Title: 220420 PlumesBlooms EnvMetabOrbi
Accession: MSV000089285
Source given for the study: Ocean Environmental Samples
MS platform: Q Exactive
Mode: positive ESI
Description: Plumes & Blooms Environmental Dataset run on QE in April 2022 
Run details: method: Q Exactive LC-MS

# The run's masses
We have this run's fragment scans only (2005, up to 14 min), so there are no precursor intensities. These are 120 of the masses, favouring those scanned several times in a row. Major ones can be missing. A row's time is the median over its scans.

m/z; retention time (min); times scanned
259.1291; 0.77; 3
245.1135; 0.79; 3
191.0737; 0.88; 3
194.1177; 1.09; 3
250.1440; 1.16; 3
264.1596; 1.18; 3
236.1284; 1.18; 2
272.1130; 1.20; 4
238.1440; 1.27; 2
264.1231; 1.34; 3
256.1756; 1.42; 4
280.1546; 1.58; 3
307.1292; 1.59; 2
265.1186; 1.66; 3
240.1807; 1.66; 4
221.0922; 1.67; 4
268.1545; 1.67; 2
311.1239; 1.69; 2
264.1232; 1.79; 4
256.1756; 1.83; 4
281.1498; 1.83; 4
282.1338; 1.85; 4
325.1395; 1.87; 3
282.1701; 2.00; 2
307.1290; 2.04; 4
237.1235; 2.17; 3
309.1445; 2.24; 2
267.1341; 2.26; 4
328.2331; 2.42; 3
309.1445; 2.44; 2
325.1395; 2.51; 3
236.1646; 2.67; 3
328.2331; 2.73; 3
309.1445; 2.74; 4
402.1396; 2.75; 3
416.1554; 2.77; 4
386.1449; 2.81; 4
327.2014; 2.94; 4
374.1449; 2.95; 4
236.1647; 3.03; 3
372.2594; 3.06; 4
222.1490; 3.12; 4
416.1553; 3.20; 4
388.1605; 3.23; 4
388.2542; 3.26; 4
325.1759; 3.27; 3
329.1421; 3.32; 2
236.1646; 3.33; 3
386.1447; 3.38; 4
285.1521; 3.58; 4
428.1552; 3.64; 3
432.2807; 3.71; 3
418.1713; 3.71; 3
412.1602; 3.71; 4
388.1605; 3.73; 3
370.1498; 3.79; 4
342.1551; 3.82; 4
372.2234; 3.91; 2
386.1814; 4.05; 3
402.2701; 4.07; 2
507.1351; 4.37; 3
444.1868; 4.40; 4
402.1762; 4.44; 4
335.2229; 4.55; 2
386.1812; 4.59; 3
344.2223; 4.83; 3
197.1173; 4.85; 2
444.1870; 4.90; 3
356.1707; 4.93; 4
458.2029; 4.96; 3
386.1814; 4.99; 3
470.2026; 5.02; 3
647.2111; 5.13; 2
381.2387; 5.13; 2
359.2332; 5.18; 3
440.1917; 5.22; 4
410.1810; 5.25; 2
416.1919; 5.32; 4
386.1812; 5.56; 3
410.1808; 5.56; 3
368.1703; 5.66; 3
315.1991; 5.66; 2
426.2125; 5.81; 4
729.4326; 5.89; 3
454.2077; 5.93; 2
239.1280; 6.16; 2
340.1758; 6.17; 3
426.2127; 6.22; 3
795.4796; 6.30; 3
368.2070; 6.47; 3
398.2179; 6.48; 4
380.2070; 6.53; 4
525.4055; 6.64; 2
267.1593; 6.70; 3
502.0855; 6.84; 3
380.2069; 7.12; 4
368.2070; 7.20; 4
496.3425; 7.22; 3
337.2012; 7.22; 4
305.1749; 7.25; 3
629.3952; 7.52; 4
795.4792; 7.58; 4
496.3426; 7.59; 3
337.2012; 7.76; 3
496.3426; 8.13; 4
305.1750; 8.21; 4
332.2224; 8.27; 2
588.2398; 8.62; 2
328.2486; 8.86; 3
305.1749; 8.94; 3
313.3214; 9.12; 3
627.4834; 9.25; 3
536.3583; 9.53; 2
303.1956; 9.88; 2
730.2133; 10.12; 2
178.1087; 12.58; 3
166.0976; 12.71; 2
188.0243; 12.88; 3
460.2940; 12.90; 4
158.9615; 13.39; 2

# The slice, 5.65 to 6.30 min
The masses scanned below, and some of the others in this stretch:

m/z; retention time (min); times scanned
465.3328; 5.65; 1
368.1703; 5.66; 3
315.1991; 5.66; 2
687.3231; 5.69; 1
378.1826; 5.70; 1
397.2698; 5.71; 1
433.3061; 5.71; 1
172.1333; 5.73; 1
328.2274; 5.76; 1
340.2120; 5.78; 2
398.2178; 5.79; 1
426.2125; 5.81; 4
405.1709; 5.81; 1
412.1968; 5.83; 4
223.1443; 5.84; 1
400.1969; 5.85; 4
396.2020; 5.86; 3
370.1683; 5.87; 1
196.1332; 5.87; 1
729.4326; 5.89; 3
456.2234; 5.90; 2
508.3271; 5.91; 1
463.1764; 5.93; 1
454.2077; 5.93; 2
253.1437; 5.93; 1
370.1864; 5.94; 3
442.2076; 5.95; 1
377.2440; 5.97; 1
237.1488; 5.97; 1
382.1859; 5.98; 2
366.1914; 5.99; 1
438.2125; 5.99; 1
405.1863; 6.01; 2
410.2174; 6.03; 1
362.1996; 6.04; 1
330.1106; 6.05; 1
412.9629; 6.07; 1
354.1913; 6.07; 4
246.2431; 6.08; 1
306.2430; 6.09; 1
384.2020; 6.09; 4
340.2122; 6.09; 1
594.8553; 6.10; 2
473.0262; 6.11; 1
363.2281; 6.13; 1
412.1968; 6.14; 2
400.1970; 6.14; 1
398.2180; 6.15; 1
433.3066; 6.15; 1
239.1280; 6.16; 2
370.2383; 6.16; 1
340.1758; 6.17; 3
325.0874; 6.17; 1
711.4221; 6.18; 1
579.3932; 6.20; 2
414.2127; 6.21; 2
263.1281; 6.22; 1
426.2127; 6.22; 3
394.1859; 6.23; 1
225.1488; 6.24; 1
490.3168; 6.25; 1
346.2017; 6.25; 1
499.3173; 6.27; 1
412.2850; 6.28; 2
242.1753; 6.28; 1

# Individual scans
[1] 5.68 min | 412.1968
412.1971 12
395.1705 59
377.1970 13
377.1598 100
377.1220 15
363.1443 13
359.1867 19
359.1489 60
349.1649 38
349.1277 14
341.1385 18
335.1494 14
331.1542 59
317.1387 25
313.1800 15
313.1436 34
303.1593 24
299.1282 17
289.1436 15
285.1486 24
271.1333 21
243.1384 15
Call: Likely formula C20H26O8 ([M+NH4]+, ion C20H30NO8+). Estimated probability 0.99.
Fragment ions:
m/z 243.1384 C16H19O2+
m/z 271.1333 C17H19O3+
m/z 285.1486 C18H21O3+
m/z 289.1436 C17H21O4+
m/z 299.1282 C18H19O4+
m/z 303.1593 C18H23O4+
m/z 313.1436 C19H21O4+
m/z 317.1387 C18H21O5+
m/z 331.1542 C19H23O5+
m/z 335.1494 C18H23O6+ loss of C2H7NO2
m/z 341.1385 C20H21O5+
m/z 349.1277 C18H21O7+
m/z 349.1649 C19H25O6+ loss of CH5NO2
m/z 359.1489 C20H23O6+ loss of 2 H2O + NH3
m/z 363.1443 C19H23O7+
m/z 377.1598 C20H25O7+ loss of H2O + NH3
m/z 395.1705 C20H27O8+ loss of NH3
m/z 412.1971 C20H30NO8+ (precursor)

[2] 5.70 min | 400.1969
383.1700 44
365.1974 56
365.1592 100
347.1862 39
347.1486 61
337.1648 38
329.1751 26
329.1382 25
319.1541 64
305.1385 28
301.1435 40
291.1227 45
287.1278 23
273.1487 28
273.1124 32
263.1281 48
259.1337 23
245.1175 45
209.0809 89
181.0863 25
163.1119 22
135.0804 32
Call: Likely formula C19H26O8 ([M+NH4]+, ion C19H30NO8+). Estimated probability 0.95.
Fragment ions:
m/z 135.0804 C9H11O+
m/z 163.1119 C11H15O+
m/z 181.0863 C10H13O3+
m/z 209.0809 C11H13O4+
m/z 259.1337 C16H19O3+
m/z 263.1281 C15H19O4+
m/z 273.1124 C16H17O4+
m/z 273.1487 C17H21O3+
m/z 287.1278 C17H19O4+
m/z 291.1227 C16H19O5+
m/z 301.1435 C18H21O4+
m/z 305.1385 C17H21O5+
m/z 319.1541 C18H23O5+
m/z 329.1382 C19H21O5+
m/z 337.1648 C18H25O6+ loss of CH5NO2
m/z 347.1486 C19H23O6+ loss of 2 H2O + NH3
m/z 365.1592 C19H25O7+ loss of H2O + NH3
m/z 383.1700 C19H27O8+ loss of NH3

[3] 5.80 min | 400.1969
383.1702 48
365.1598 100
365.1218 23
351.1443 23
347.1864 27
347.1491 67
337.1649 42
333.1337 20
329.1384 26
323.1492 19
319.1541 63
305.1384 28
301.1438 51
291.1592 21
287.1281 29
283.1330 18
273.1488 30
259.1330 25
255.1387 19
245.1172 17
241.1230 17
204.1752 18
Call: Likely formula C19H26O8 ([M+NH4]+, ion C19H30NO8+). Estimated probability 0.95.
Fragment ions:
m/z 204.1752 C14H22N+
m/z 241.1230 C16H17O2+
m/z 255.1387 C17H19O2+
m/z 259.1330 C16H19O3+
m/z 273.1488 C17H21O3+
m/z 283.1330 C18H19O3+
m/z 287.1281 C17H19O4+
m/z 291.1592 C17H23O4+
m/z 301.1438 C18H21O4+
m/z 305.1384 C17H21O5+
m/z 319.1541 C18H23O5+
m/z 323.1492 C17H23O6+ loss of C2H7NO2
m/z 329.1384 C19H21O5+
m/z 333.1337 C18H21O6+
m/z 337.1649 C18H25O6+ loss of CH5NO2
m/z 347.1491 C19H23O6+ loss of 2 H2O + NH3
m/z 351.1443 C18H23O7+
m/z 365.1598 C19H25O7+ loss of H2O + NH3
m/z 383.1702 C19H27O8+ loss of NH3

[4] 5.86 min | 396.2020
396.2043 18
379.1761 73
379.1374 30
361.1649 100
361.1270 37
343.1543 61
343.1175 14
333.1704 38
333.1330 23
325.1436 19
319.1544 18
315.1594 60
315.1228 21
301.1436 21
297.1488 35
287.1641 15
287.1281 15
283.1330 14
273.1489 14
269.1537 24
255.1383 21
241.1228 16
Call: Likely formula C20H26O7 ([M+NH4]+, ion C20H30NO7+). Estimated probability 0.99.
Fragment ions:
m/z 255.1383 C17H19O2+
m/z 269.1537 C18H21O2+
m/z 273.1489 C17H21O3+
m/z 283.1330 C18H19O3+
m/z 287.1281 C17H19O4+
m/z 287.1641 C18H23O3+
m/z 297.1488 C19H21O3+
m/z 301.1436 C18H21O4+
m/z 315.1228 C18H19O5+
m/z 315.1594 C19H23O4+
m/z 319.1544 C18H23O5+ loss of C2H7NO2
m/z 325.1436 C20H21O4+
m/z 333.1330 C18H21O6+
m/z 333.1704 C19H25O5+ loss of CH5NO2
m/z 343.1543 C20H23O5+ loss of 2 H2O + NH3
m/z 361.1649 C20H25O6+ loss of H2O + NH3
m/z 379.1761 C20H27O7+ loss of NH3
m/z 396.2043 C20H30NO7+ (precursor)

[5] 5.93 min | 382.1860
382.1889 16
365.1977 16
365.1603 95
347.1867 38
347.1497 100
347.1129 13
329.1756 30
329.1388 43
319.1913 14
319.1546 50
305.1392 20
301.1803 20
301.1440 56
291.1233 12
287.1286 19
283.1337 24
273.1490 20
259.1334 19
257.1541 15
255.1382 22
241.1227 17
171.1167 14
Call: Likely formula C19H24O7 ([M+NH4]+, ion C19H28NO7+). Estimated probability 0.97.
Fragment ions:
m/z 171.1167 C13H15+
m/z 241.1227 C16H17O2+
m/z 255.1382 C17H19O2+
m/z 257.1541 C17H21O2+
m/z 259.1334 C16H19O3+
m/z 273.1490 C17H21O3+
m/z 283.1337 C18H19O3+
m/z 287.1286 C17H19O4+
m/z 291.1233 C16H19O5+ loss of C3H9NO2
m/z 301.1440 C18H21O4+
m/z 305.1392 C17H21O5+ loss of C2H7NO2
m/z 319.1546 C18H23O5+ loss of CH5NO2
m/z 329.1388 C19H21O5+ loss of 2 H2O + NH3
m/z 347.1497 C19H23O6+ loss of H2O + NH3
m/z 365.1603 C19H25O7+ loss of NH3
m/z 382.1889 C19H28NO7+ (precursor)

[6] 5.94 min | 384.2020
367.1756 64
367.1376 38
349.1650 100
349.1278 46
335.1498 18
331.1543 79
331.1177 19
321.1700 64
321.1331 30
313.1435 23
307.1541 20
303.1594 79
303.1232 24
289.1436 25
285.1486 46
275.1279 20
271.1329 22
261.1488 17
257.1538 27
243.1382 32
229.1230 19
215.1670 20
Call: Likely formula C19H26O7 ([M+NH4]+, ion C19H30NO7+). Estimated probability 0.99.
Fragment ions:
m/z 215.1670 C15H21N+•
m/z 243.1382 C16H19O2+
m/z 257.1538 C17H21O2+
m/z 261.1488 C16H21O3+
m/z 271.1329 C17H19O3+
m/z 275.1279 C16H19O4+
m/z 285.1486 C18H21O3+
m/z 289.1436 C17H21O4+
m/z 303.1232 C17H19O5+
m/z 303.1594 C18H23O4+
m/z 307.1541 C17H23O5+ loss of C2H7NO2
m/z 313.1435 C19H21O4+
m/z 321.1331 C17H21O6+
m/z 321.1700 C18H25O5+ loss of CH5NO2
m/z 331.1543 C19H23O5+ loss of 2 H2O + NH3
m/z 335.1498 C18H23O6+
m/z 349.1650 C19H25O6+ loss of H2O + NH3
m/z 367.1756 C19H27O7+ loss of NH3

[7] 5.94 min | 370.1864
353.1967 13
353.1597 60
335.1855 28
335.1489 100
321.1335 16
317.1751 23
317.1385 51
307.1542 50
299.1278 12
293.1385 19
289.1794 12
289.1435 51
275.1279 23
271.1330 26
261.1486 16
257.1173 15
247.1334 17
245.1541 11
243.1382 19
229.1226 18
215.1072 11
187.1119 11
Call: Likely formula C18H24O7 ([M+NH4]+, ion C18H28NO7+). Estimated probability 0.98.
Fragment ions:
m/z 187.1119 C13H15O+
m/z 229.1226 C15H17O2+
m/z 243.1382 C16H19O2+
m/z 245.1541 C16H21O2+
m/z 247.1334 C15H19O3+
m/z 257.1173 C16H17O3+
m/z 261.1486 C16H21O3+
m/z 271.1330 C17H19O3+
m/z 275.1279 C16H19O4+
m/z 289.1435 C17H21O4+
m/z 293.1385 C16H21O5+ loss of C2H7NO2
m/z 299.1278 C18H19O4+
m/z 307.1542 C17H23O5+ loss of CH5NO2
m/z 317.1385 C18H21O5+ loss of 2 H2O + NH3
m/z 321.1335 C17H21O6+
m/z 335.1489 C18H23O6+ loss of H2O + NH3
m/z 353.1597 C18H25O7+ loss of NH3

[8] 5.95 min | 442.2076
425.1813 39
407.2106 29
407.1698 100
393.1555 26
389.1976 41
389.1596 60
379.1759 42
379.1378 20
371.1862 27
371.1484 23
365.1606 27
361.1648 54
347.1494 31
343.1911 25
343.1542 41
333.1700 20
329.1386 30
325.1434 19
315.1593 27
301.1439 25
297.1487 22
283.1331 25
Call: Likely formula C21H28O9 ([M+NH4]+, ion C21H32NO9+). Estimated probability 0.95.
Fragment ions:
m/z 283.1331 C18H19O3+
m/z 297.1487 C19H21O3+
m/z 301.1439 C18H21O4+
m/z 315.1593 C19H23O4+
m/z 325.1434 C20H21O4+
m/z 329.1386 C19H21O5+
m/z 333.1700 C19H25O5+
m/z 343.1542 C20H23O5+
m/z 347.1494 C19H23O6+
m/z 361.1648 C20H25O6+
m/z 365.1606 C19H25O7+ loss of C2H7NO2
m/z 371.1484 C21H23O6+
m/z 379.1759 C20H27O7+ loss of CH5NO2
m/z 389.1596 C21H25O7+ loss of 2 H2O + NH3
m/z 393.1555 C20H25O8+
m/z 407.1698 C21H27O8+ loss of H2O + NH3
m/z 425.1813 C21H29O9+ loss of NH3

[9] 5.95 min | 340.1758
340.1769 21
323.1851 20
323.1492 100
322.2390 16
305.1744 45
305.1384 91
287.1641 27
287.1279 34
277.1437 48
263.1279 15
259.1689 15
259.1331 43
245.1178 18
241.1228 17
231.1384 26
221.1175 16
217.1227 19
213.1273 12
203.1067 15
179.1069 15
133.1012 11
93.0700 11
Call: Ion formula C17H26NO6+; adduct and structure open. Estimated probability 1.00.
Fragment ions:
m/z 93.0700 C7H9+
m/z 133.1012 C10H13+
m/z 179.1069 C11H15O2+
m/z 203.1067 C13H15O2+
m/z 213.1273 C15H17O+
m/z 217.1227 C14H17O2+
m/z 221.1175 C13H17O3+
m/z 231.1384 C15H19O2+
m/z 241.1228 C16H17O2+
m/z 245.1178 C15H17O3+
m/z 259.1331 C16H19O3+
m/z 263.1279 C15H19O4+ loss of C2H7NO2
m/z 277.1437 C16H21O4+ loss of CH5NO2
m/z 287.1279 C17H19O4+ loss of 2 H2O + NH3
m/z 305.1384 C17H21O5+ loss of H2O + NH3
m/z 323.1492 C17H23O6+ loss of NH3
m/z 340.1769 C17H26NO6+ (precursor)

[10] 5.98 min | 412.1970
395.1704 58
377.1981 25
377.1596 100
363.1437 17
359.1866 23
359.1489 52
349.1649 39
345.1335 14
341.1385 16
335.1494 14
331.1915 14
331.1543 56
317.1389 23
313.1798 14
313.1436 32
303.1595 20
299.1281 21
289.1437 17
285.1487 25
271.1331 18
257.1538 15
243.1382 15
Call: Likely formula C20H26O8 ([M+NH4]+, ion C20H30NO8+). Estimated probability 0.98.
Fragment ions:
m/z 243.1382 C16H19O2+
m/z 257.1538 C17H21O2+
m/z 271.1331 C17H19O3+
m/z 285.1487 C18H21O3+
m/z 289.1437 C17H21O4+
m/z 299.1281 C18H19O4+
m/z 303.1595 C18H23O4+
m/z 313.1436 C19H21O4+
m/z 317.1389 C18H21O5+
m/z 331.1543 C19H23O5+
m/z 335.1494 C18H23O6+ loss of C2H7NO2
m/z 341.1385 C20H21O5+
m/z 345.1335 C19H21O6+
m/z 349.1649 C19H25O6+ loss of CH5NO2
m/z 359.1489 C20H23O6+ loss of 2 H2O + NH3
m/z 363.1437 C19H23O7+
m/z 377.1596 C20H25O7+ loss of H2O + NH3
m/z 395.1704 C20H27O8+ loss of NH3

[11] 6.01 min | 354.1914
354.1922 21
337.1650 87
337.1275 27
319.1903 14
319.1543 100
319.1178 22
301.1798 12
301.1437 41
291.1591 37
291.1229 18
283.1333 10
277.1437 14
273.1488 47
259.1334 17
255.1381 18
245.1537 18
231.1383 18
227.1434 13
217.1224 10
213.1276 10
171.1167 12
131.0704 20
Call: Likely formula C18H24O6 ([M+NH4]+, ion C18H28NO6+). Estimated probability 0.99.
Fragment ions:
m/z 131.0704 C6H11O3+
m/z 171.1167 C13H15+
m/z 213.1276 C15H17O+
m/z 217.1224 C14H17O2+
m/z 227.1434 C16H19O+
m/z 231.1383 C15H19O2+
m/z 245.1537 C16H21O2+
m/z 255.1381 C17H19O2+
m/z 259.1334 C16H19O3+
m/z 273.1488 C17H21O3+
m/z 277.1437 C16H21O4+ loss of C2H7NO2
m/z 283.1333 C18H19O3+
m/z 291.1229 C16H19O5+
m/z 291.1591 C17H23O4+ loss of CH5NO2
m/z 301.1437 C18H21O4+ loss of 2 H2O + NH3
m/z 319.1543 C18H23O5+ loss of H2O + NH3
m/z 337.1650 C18H25O6+ loss of NH3
m/z 354.1922 C18H28NO6+ (precursor)

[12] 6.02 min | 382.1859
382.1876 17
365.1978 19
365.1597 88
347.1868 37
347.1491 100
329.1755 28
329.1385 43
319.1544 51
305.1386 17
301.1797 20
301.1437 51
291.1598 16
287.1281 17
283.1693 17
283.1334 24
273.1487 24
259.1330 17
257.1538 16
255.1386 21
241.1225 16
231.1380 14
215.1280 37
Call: Likely formula C19H24O7 ([M+NH4]+, ion C19H28NO7+). Estimated probability 0.95.
Fragment ions:
m/z 215.1280 C11H19O4+
m/z 231.1380 C15H19O2+
m/z 241.1225 C16H17O2+
m/z 255.1386 C17H19O2+
m/z 257.1538 C17H21O2+
m/z 259.1330 C16H19O3+
m/z 273.1487 C17H21O3+
m/z 283.1334 C18H19O3+
m/z 287.1281 C17H19O4+
m/z 291.1598 C17H23O4+ loss of C2H5NO3
m/z 301.1437 C18H21O4+
m/z 305.1386 C17H21O5+ loss of C2H7NO2
m/z 319.1544 C18H23O5+ loss of CH5NO2
m/z 329.1385 C19H21O5+ loss of 2 H2O + NH3
m/z 347.1491 C19H23O6+ loss of H2O + NH3
m/z 365.1597 C19H25O7+ loss of NH3
m/z 382.1876 C19H28NO7+ (precursor)

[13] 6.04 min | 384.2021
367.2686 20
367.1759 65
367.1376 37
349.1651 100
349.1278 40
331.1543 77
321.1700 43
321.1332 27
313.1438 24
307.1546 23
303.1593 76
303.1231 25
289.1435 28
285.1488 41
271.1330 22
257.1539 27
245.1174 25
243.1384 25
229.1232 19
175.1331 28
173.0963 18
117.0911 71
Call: Likely formula C19H26O7 ([M+NH4]+, ion C19H30NO7+). Estimated probability 0.96.
Fragment ions:
m/z 117.0911 C6H13O2+
m/z 173.0963 C12H13O+
m/z 175.1331 C9H19O3+
m/z 243.1384 C16H19O2+
m/z 257.1539 C17H21O2+
m/z 271.1330 C17H19O3+
m/z 285.1488 C18H21O3+
m/z 289.1435 C17H21O4+
m/z 303.1231 C17H19O5+
m/z 303.1593 C18H23O4+
m/z 307.1546 C17H23O5+ loss of C2H7NO2
m/z 313.1438 C19H21O4+
m/z 321.1332 C17H21O6+
m/z 321.1700 C18H25O5+ loss of CH5NO2
m/z 331.1543 C19H23O5+ loss of 2 H2O + NH3
m/z 349.1651 C19H25O6+ loss of H2O + NH3
m/z 367.1759 C19H27O7+ loss of NH3

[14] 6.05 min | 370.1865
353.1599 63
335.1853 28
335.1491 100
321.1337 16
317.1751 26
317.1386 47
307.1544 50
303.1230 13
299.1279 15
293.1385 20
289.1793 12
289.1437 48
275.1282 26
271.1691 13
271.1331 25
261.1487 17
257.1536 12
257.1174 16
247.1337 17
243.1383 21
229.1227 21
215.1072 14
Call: Likely formula C18H24O7 ([M+NH4]+, ion C18H28NO7+). Estimated probability 0.99.
Fragment ions:
m/z 229.1227 C15H17O2+
m/z 243.1383 C16H19O2+
m/z 247.1337 C15H19O3+
m/z 257.1174 C16H17O3+
m/z 257.1536 C17H21O2+
m/z 261.1487 C16H21O3+
m/z 271.1331 C17H19O3+
m/z 275.1282 C16H19O4+
m/z 289.1437 C17H21O4+
m/z 293.1385 C16H21O5+ loss of C2H7NO2
m/z 299.1279 C18H19O4+
m/z 303.1230 C17H19O5+
m/z 307.1544 C17H23O5+ loss of CH5NO2
m/z 317.1386 C18H21O5+ loss of 2 H2O + NH3
m/z 321.1337 C17H21O6+
m/z 335.1491 C18H23O6+ loss of H2O + NH3
m/z 353.1599 C18H25O7+ loss of NH3

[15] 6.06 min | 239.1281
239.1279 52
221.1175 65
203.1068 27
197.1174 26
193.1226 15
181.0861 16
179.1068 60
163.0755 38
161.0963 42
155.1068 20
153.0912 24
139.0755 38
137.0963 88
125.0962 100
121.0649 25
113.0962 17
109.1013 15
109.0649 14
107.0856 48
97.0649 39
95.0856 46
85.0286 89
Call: Ion formula C13H19O4+; adduct and structure open. Estimated probability 1.00.
Fragment ions:
m/z 85.0286 C4H5O2+
m/z 95.0856 C7H11+
m/z 97.0649 C6H9O+
m/z 107.0856 C8H11+
m/z 109.0649 C7H9O+
m/z 109.1013 C8H13+
m/z 113.0962 C7H13O+
m/z 121.0649 C8H9O+
m/z 125.0962 C8H13O+
m/z 137.0963 C9H13O+
m/z 139.0755 C8H11O2+
m/z 153.0912 C9H13O2+ loss of C4H6O2
m/z 155.1068 C9H15O2+ loss of C4H4O2
m/z 161.0963 C11H13O+ loss of C2H6O3
m/z 163.0755 C10H11O2+ loss of C3H8O2
m/z 179.1068 C11H15O2+ loss of C2H4O2
m/z 181.0861 C10H13O3+ loss of C3H6O
m/z 193.1226 C12H17O2+ loss of CH2O2
m/z 197.1174 C11H17O3+ loss of C2H2O
m/z 203.1068 C13H15O2+ loss of 2 H2O
m/z 221.1175 C13H17O3+ loss of H2O
m/z 239.1279 C13H19O4+ (precursor)

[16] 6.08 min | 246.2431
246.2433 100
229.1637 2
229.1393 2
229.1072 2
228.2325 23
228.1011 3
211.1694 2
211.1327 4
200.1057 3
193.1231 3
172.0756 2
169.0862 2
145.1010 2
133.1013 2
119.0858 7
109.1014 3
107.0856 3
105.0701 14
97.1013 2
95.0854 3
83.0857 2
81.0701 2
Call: Best ion formula, uncertain: C14H32NO2+.

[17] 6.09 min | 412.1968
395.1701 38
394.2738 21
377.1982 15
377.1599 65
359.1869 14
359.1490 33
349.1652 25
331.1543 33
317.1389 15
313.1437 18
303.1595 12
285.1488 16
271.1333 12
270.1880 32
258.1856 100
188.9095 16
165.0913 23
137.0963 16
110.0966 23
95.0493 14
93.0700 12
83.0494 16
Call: Ion formula C20H30NO8+; adduct and structure open. Estimated probability 1.00.
Fragment ions:
m/z 83.0494 C5H7O+
m/z 93.0700 C7H9+
m/z 95.0493 C6H7O+
m/z 137.0963 C9H13O+
m/z 165.0913 C10H13O2+
m/z 258.1856 C17H24NO+
m/z 271.1333 C17H19O3+
m/z 285.1488 C18H21O3+
m/z 303.1595 C18H23O4+
m/z 313.1437 C19H21O4+
m/z 317.1389 C18H21O5+
m/z 331.1543 C19H23O5+
m/z 349.1652 C19H25O6+ loss of CH5NO2
m/z 359.1490 C20H23O6+ loss of 2 H2O + NH3
m/z 377.1599 C20H25O7+ loss of H2O + NH3
m/z 395.1701 C20H27O8+ loss of NH3

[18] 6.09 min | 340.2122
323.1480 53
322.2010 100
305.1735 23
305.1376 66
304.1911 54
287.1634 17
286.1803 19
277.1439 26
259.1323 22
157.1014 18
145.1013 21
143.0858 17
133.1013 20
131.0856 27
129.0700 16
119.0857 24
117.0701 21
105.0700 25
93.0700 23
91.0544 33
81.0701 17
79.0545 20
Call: Ion formula C18H30NO5+; adduct and structure open. Estimated probability 0.99.
Fragment ions:
m/z 79.0545 C6H7+
m/z 81.0701 C6H9+
m/z 91.0544 C7H7+
m/z 93.0700 C7H9+
m/z 105.0700 C8H9+
m/z 117.0701 C9H9+
m/z 119.0857 C9H11+
m/z 129.0700 C10H9+
m/z 131.0856 C10H11+
m/z 133.1013 C10H13+
m/z 143.0858 C11H11+
m/z 145.1013 C11H13+
m/z 157.1014 C12H13+
m/z 259.1323 C16H19O3+
m/z 277.1439 C16H21O4+
m/z 286.1803 C18H24NO2+ loss of 3 H2O
m/z 304.1911 C18H26NO3+ loss of 2 H2O
m/z 322.2010 C18H28NO4+ loss of H2O

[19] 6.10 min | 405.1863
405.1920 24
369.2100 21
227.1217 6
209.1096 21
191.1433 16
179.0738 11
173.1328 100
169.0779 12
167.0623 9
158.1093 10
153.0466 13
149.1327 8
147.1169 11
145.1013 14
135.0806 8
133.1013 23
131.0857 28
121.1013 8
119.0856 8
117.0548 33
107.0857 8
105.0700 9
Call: Mass differences fit HCl to 369.2100. Fragments with one fitting formula: 173.1328 C13H17+, 149.1327 C11H17+, 147.1169 C11H15+, 145.1013 C11H13+, 135.0806 C9H11O+, 133.1013 C10H13+, 131.0857 C10H11+, 121.1013 C9H13+, 119.0856 C9H11+, 117.0548 C5H9O3+, 107.0857 C8H11+, 105.0700 C8H9+.

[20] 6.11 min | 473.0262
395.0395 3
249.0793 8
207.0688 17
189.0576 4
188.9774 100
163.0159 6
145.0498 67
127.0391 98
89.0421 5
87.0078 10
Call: Fragments with one fitting formula: 145.0498 C6H9O4+, 127.0391 C6H7O3+, 87.0078 C3H3O3+.

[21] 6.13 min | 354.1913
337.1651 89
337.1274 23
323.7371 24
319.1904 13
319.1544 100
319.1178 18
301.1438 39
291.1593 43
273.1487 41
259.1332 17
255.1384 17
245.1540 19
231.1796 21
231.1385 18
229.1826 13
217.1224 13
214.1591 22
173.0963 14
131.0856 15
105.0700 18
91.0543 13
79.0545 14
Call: Ion formula C18H28NO6+; adduct and structure open. Estimated probability 1.00.
Fragment ions:
m/z 79.0545 C6H7+
m/z 91.0543 C7H7+
m/z 105.0700 C8H9+
m/z 131.0856 C10H11+
m/z 173.0963 C12H13O+
m/z 214.1591 C15H20N+
m/z 217.1224 C14H17O2+
m/z 229.1826 C16H23N+•
m/z 231.1385 C15H19O2+
m/z 245.1540 C16H21O2+
m/z 255.1384 C17H19O2+
m/z 259.1332 C16H19O3+
m/z 273.1487 C17H21O3+
m/z 291.1593 C17H23O4+ loss of CH5NO2
m/z 301.1438 C18H21O4+ loss of 2 H2O + NH3
m/z 319.1544 C18H23O5+ loss of H2O + NH3
m/z 337.1651 C18H25O6+ loss of NH3

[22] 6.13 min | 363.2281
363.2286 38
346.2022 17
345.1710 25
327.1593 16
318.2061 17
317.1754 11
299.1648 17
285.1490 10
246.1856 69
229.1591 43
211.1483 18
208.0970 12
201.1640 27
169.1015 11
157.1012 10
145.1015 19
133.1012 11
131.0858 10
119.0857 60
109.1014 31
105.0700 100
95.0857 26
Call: Likely formula C20H30N2O4 ([M+H]+, ion C20H31N2O4+). Estimated probability 0.72.
Fragment ions:
m/z 95.0857 C7H11+
m/z 105.0700 C8H9+
m/z 109.1014 C8H13+
m/z 119.0857 C9H11+
m/z 131.0858 C10H11+
m/z 133.1012 C10H13+
m/z 145.1015 C11H13+
m/z 157.1012 C12H13+
m/z 169.1015 C13H13+
m/z 201.1640 C15H21+
m/z 208.0970 C11H14NO3+
m/z 211.1483 C16H19+
m/z 229.1591 C16H21O+
m/z 246.1856 C16H24NO+
m/z 285.1490 C18H21O3+
m/z 299.1648 C19H23O3+
m/z 317.1754 C19H25O4+ loss of CH6N2
m/z 318.2061 C19H28NO3+ loss of CH3NO
m/z 346.2022 C20H28NO4+ loss of NH3
m/z 363.2286 C20H31N2O4+ (precursor)

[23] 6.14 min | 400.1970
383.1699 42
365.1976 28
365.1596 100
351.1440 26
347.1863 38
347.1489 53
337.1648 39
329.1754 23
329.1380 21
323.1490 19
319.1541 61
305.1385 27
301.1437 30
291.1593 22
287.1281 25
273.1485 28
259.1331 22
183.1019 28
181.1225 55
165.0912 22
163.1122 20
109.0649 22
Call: Likely formula C19H26O8 ([M+NH4]+, ion C19H30NO8+). Estimated probability 0.96.
Fragment ions:
m/z 109.0649 C7H9O+
m/z 163.1122 C11H15O+
m/z 165.0912 C10H13O2+
m/z 181.1225 C11H17O2+
m/z 183.1019 C10H15O3+
m/z 259.1331 C16H19O3+
m/z 273.1485 C17H21O3+
m/z 287.1281 C17H19O4+
m/z 291.1593 C17H23O4+
m/z 301.1437 C18H21O4+
m/z 305.1385 C17H21O5+
m/z 319.1541 C18H23O5+
m/z 323.1490 C17H23O6+ loss of C2H7NO2
m/z 329.1380 C19H21O5+
m/z 337.1648 C18H25O6+ loss of CH5NO2
m/z 347.1489 C19H23O6+ loss of 2 H2O + NH3
m/z 351.1440 C18H23O7+
m/z 365.1596 C19H25O7+ loss of H2O + NH3
m/z 383.1699 C19H27O8+ loss of NH3

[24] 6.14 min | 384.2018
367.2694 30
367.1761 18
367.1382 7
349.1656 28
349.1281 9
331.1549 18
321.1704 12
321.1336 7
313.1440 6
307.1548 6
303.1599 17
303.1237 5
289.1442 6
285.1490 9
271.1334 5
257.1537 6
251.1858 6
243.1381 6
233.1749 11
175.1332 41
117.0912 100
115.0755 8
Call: Likely formula C19H26O7 ([M+NH4]+, ion C19H30NO7+). Estimated probability 0.99.
Fragment ions:
m/z 115.0755 C6H11O2+
m/z 117.0912 C6H13O2+
m/z 175.1332 C9H19O3+
m/z 233.1749 C12H25O4+
m/z 243.1381 C16H19O2+
m/z 257.1537 C17H21O2+
m/z 271.1334 C17H19O3+
m/z 285.1490 C18H21O3+
m/z 289.1442 C17H21O4+
m/z 303.1237 C17H19O5+
m/z 303.1599 C18H23O4+
m/z 307.1548 C17H23O5+ loss of C2H7NO2
m/z 313.1440 C19H21O4+
m/z 321.1336 C17H21O6+
m/z 321.1704 C18H25O5+ loss of CH5NO2
m/z 331.1549 C19H23O5+ loss of 2 H2O + NH3
m/z 349.1656 C19H25O6+ loss of H2O + NH3
m/z 367.1761 C19H27O7+ loss of NH3

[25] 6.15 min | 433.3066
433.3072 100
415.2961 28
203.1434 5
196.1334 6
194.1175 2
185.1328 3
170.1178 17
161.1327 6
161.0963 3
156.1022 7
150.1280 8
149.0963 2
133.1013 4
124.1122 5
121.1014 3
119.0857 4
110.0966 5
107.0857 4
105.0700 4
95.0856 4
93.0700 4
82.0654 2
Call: Ion formula C25H41N2O4+; adduct and structure open. Estimated probability 0.99.
Fragment ions:
m/z 82.0654 C5H8N+
m/z 93.0700 C7H9+
m/z 95.0856 C7H11+
m/z 105.0700 C8H9+
m/z 107.0857 C8H11+
m/z 110.0966 C7H12N+
m/z 119.0857 C9H11+
m/z 121.1014 C9H13+
m/z 124.1122 C8H14N+
m/z 133.1013 C10H13+
m/z 149.0963 C10H13O+
m/z 150.1280 C10H16N+
m/z 156.1022 C8H14NO2+
m/z 161.0963 C11H13O+
m/z 161.1327 C12H17+
m/z 170.1178 C9H16NO2+
m/z 185.1328 C14H17+
m/z 194.1175 C11H16NO2+
m/z 196.1334 C11H18NO2+
m/z 203.1434 C14H19O+
m/z 415.2961 C25H39N2O3+ loss of H2O
m/z 433.3072 C25H41N2O4+ (precursor)

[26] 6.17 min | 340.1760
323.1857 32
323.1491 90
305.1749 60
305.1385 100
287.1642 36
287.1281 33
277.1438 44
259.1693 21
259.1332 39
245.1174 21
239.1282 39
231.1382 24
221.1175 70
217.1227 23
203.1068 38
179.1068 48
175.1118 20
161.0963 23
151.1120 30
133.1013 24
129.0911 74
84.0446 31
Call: Ion formula C17H26NO6+; adduct and structure open. Estimated probability 1.00.
Fragment ions:
m/z 129.0911 C7H13O2+
m/z 133.1013 C10H13+
m/z 151.1120 C10H15O+
m/z 161.0963 C11H13O+
m/z 175.1118 C12H15O+
m/z 179.1068 C11H15O2+
m/z 203.1068 C13H15O2+
m/z 217.1227 C14H17O2+
m/z 221.1175 C13H17O3+
m/z 231.1382 C15H19O2+
m/z 239.1282 C13H19O4+
m/z 245.1174 C15H17O3+
m/z 259.1332 C16H19O3+
m/z 277.1438 C16H21O4+ loss of CH5NO2
m/z 287.1281 C17H19O4+ loss of 2 H2O + NH3
m/z 305.1385 C17H21O5+ loss of H2O + NH3
m/z 323.1491 C17H23O6+ loss of NH3

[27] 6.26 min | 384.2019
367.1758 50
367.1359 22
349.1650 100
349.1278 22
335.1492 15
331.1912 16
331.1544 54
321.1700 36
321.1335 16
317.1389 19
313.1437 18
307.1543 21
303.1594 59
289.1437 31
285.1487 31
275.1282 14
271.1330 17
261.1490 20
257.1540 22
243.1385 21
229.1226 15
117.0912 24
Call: Likely formula C19H26O7 ([M+NH4]+, ion C19H30NO7+). Estimated probability 0.98.
Fragment ions:
m/z 117.0912 C6H13O2+
m/z 243.1385 C16H19O2+
m/z 257.1540 C17H21O2+
m/z 261.1490 C16H21O3+
m/z 271.1330 C17H19O3+
m/z 275.1282 C16H19O4+
m/z 285.1487 C18H21O3+
m/z 289.1437 C17H21O4+
m/z 303.1594 C18H23O4+
m/z 307.1543 C17H23O5+ loss of C2H7NO2
m/z 313.1437 C19H21O4+
m/z 317.1389 C18H21O5+
m/z 321.1335 C17H21O6+
m/z 321.1700 C18H25O5+ loss of CH5NO2
m/z 331.1544 C19H23O5+ loss of 2 H2O + NH3
m/z 335.1492 C18H23O6+
m/z 349.1650 C19H25O6+ loss of H2O + NH3
m/z 367.1758 C19H27O7+ loss of NH3

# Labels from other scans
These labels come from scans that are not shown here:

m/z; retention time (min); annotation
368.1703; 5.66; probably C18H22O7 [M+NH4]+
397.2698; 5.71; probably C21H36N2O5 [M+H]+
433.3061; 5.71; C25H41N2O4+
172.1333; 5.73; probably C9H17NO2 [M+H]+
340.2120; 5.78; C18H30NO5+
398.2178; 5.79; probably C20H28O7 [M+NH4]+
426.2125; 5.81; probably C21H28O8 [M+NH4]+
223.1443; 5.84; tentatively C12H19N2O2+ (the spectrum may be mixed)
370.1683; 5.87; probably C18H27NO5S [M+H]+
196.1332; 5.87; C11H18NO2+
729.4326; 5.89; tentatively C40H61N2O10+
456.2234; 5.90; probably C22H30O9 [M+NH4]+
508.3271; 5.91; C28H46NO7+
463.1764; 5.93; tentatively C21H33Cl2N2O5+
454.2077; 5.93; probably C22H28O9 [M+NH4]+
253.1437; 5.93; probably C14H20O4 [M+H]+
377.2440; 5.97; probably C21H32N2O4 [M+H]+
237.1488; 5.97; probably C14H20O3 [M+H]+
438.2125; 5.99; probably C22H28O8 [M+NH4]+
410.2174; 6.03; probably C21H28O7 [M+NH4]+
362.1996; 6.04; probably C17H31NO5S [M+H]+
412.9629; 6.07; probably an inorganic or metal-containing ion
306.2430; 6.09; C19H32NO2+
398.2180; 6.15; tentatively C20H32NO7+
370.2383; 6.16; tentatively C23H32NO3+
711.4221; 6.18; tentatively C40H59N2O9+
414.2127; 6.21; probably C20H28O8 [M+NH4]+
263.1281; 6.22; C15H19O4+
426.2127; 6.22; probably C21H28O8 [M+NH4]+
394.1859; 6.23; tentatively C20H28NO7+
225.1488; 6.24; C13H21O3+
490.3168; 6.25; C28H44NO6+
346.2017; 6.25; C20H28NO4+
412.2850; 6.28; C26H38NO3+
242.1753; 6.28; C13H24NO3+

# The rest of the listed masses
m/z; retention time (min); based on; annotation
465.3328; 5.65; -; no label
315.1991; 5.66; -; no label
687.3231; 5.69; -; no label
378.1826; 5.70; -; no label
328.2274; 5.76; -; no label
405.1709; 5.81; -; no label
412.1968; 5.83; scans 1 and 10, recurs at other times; probably C20H26O8 [M+NH4]+ (perhaps background, or a peak's tail)
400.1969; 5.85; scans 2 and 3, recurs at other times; probably C19H26O8 [M+NH4]+ (perhaps background, or a peak's tail)
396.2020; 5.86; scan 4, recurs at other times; probably C20H26O7 [M+NH4]+ (perhaps background, or a peak's tail)
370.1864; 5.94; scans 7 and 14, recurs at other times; probably C18H24O7 [M+NH4]+ (perhaps background, or a peak's tail)
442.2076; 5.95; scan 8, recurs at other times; probably C21H28O9 [M+NH4]+ (perhaps background, or a peak's tail)
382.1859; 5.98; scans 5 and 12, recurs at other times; probably C19H24O7 [M+NH4]+ (perhaps background, or a peak's tail)
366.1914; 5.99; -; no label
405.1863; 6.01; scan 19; no label
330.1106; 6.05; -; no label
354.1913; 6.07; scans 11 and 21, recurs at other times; probably C18H24O6 [M+NH4]+ (perhaps background, or a peak's tail)
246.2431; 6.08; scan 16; tentatively C14H32NO2+
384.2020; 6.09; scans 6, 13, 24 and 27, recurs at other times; probably C19H26O7 [M+NH4]+ (perhaps background, or a peak's tail)
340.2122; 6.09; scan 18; C18H30NO5+
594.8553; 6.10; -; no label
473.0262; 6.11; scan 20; no label
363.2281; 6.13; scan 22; probably C20H30N2O4 [M+H]+
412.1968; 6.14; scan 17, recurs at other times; C20H30NO8+ (perhaps background, or a peak's tail)
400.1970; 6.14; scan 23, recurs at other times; probably C19H26O8 [M+NH4]+ (perhaps background, or a peak's tail)
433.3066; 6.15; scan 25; C25H41N2O4+
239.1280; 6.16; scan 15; C13H19O4+
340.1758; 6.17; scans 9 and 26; C17H26NO6+
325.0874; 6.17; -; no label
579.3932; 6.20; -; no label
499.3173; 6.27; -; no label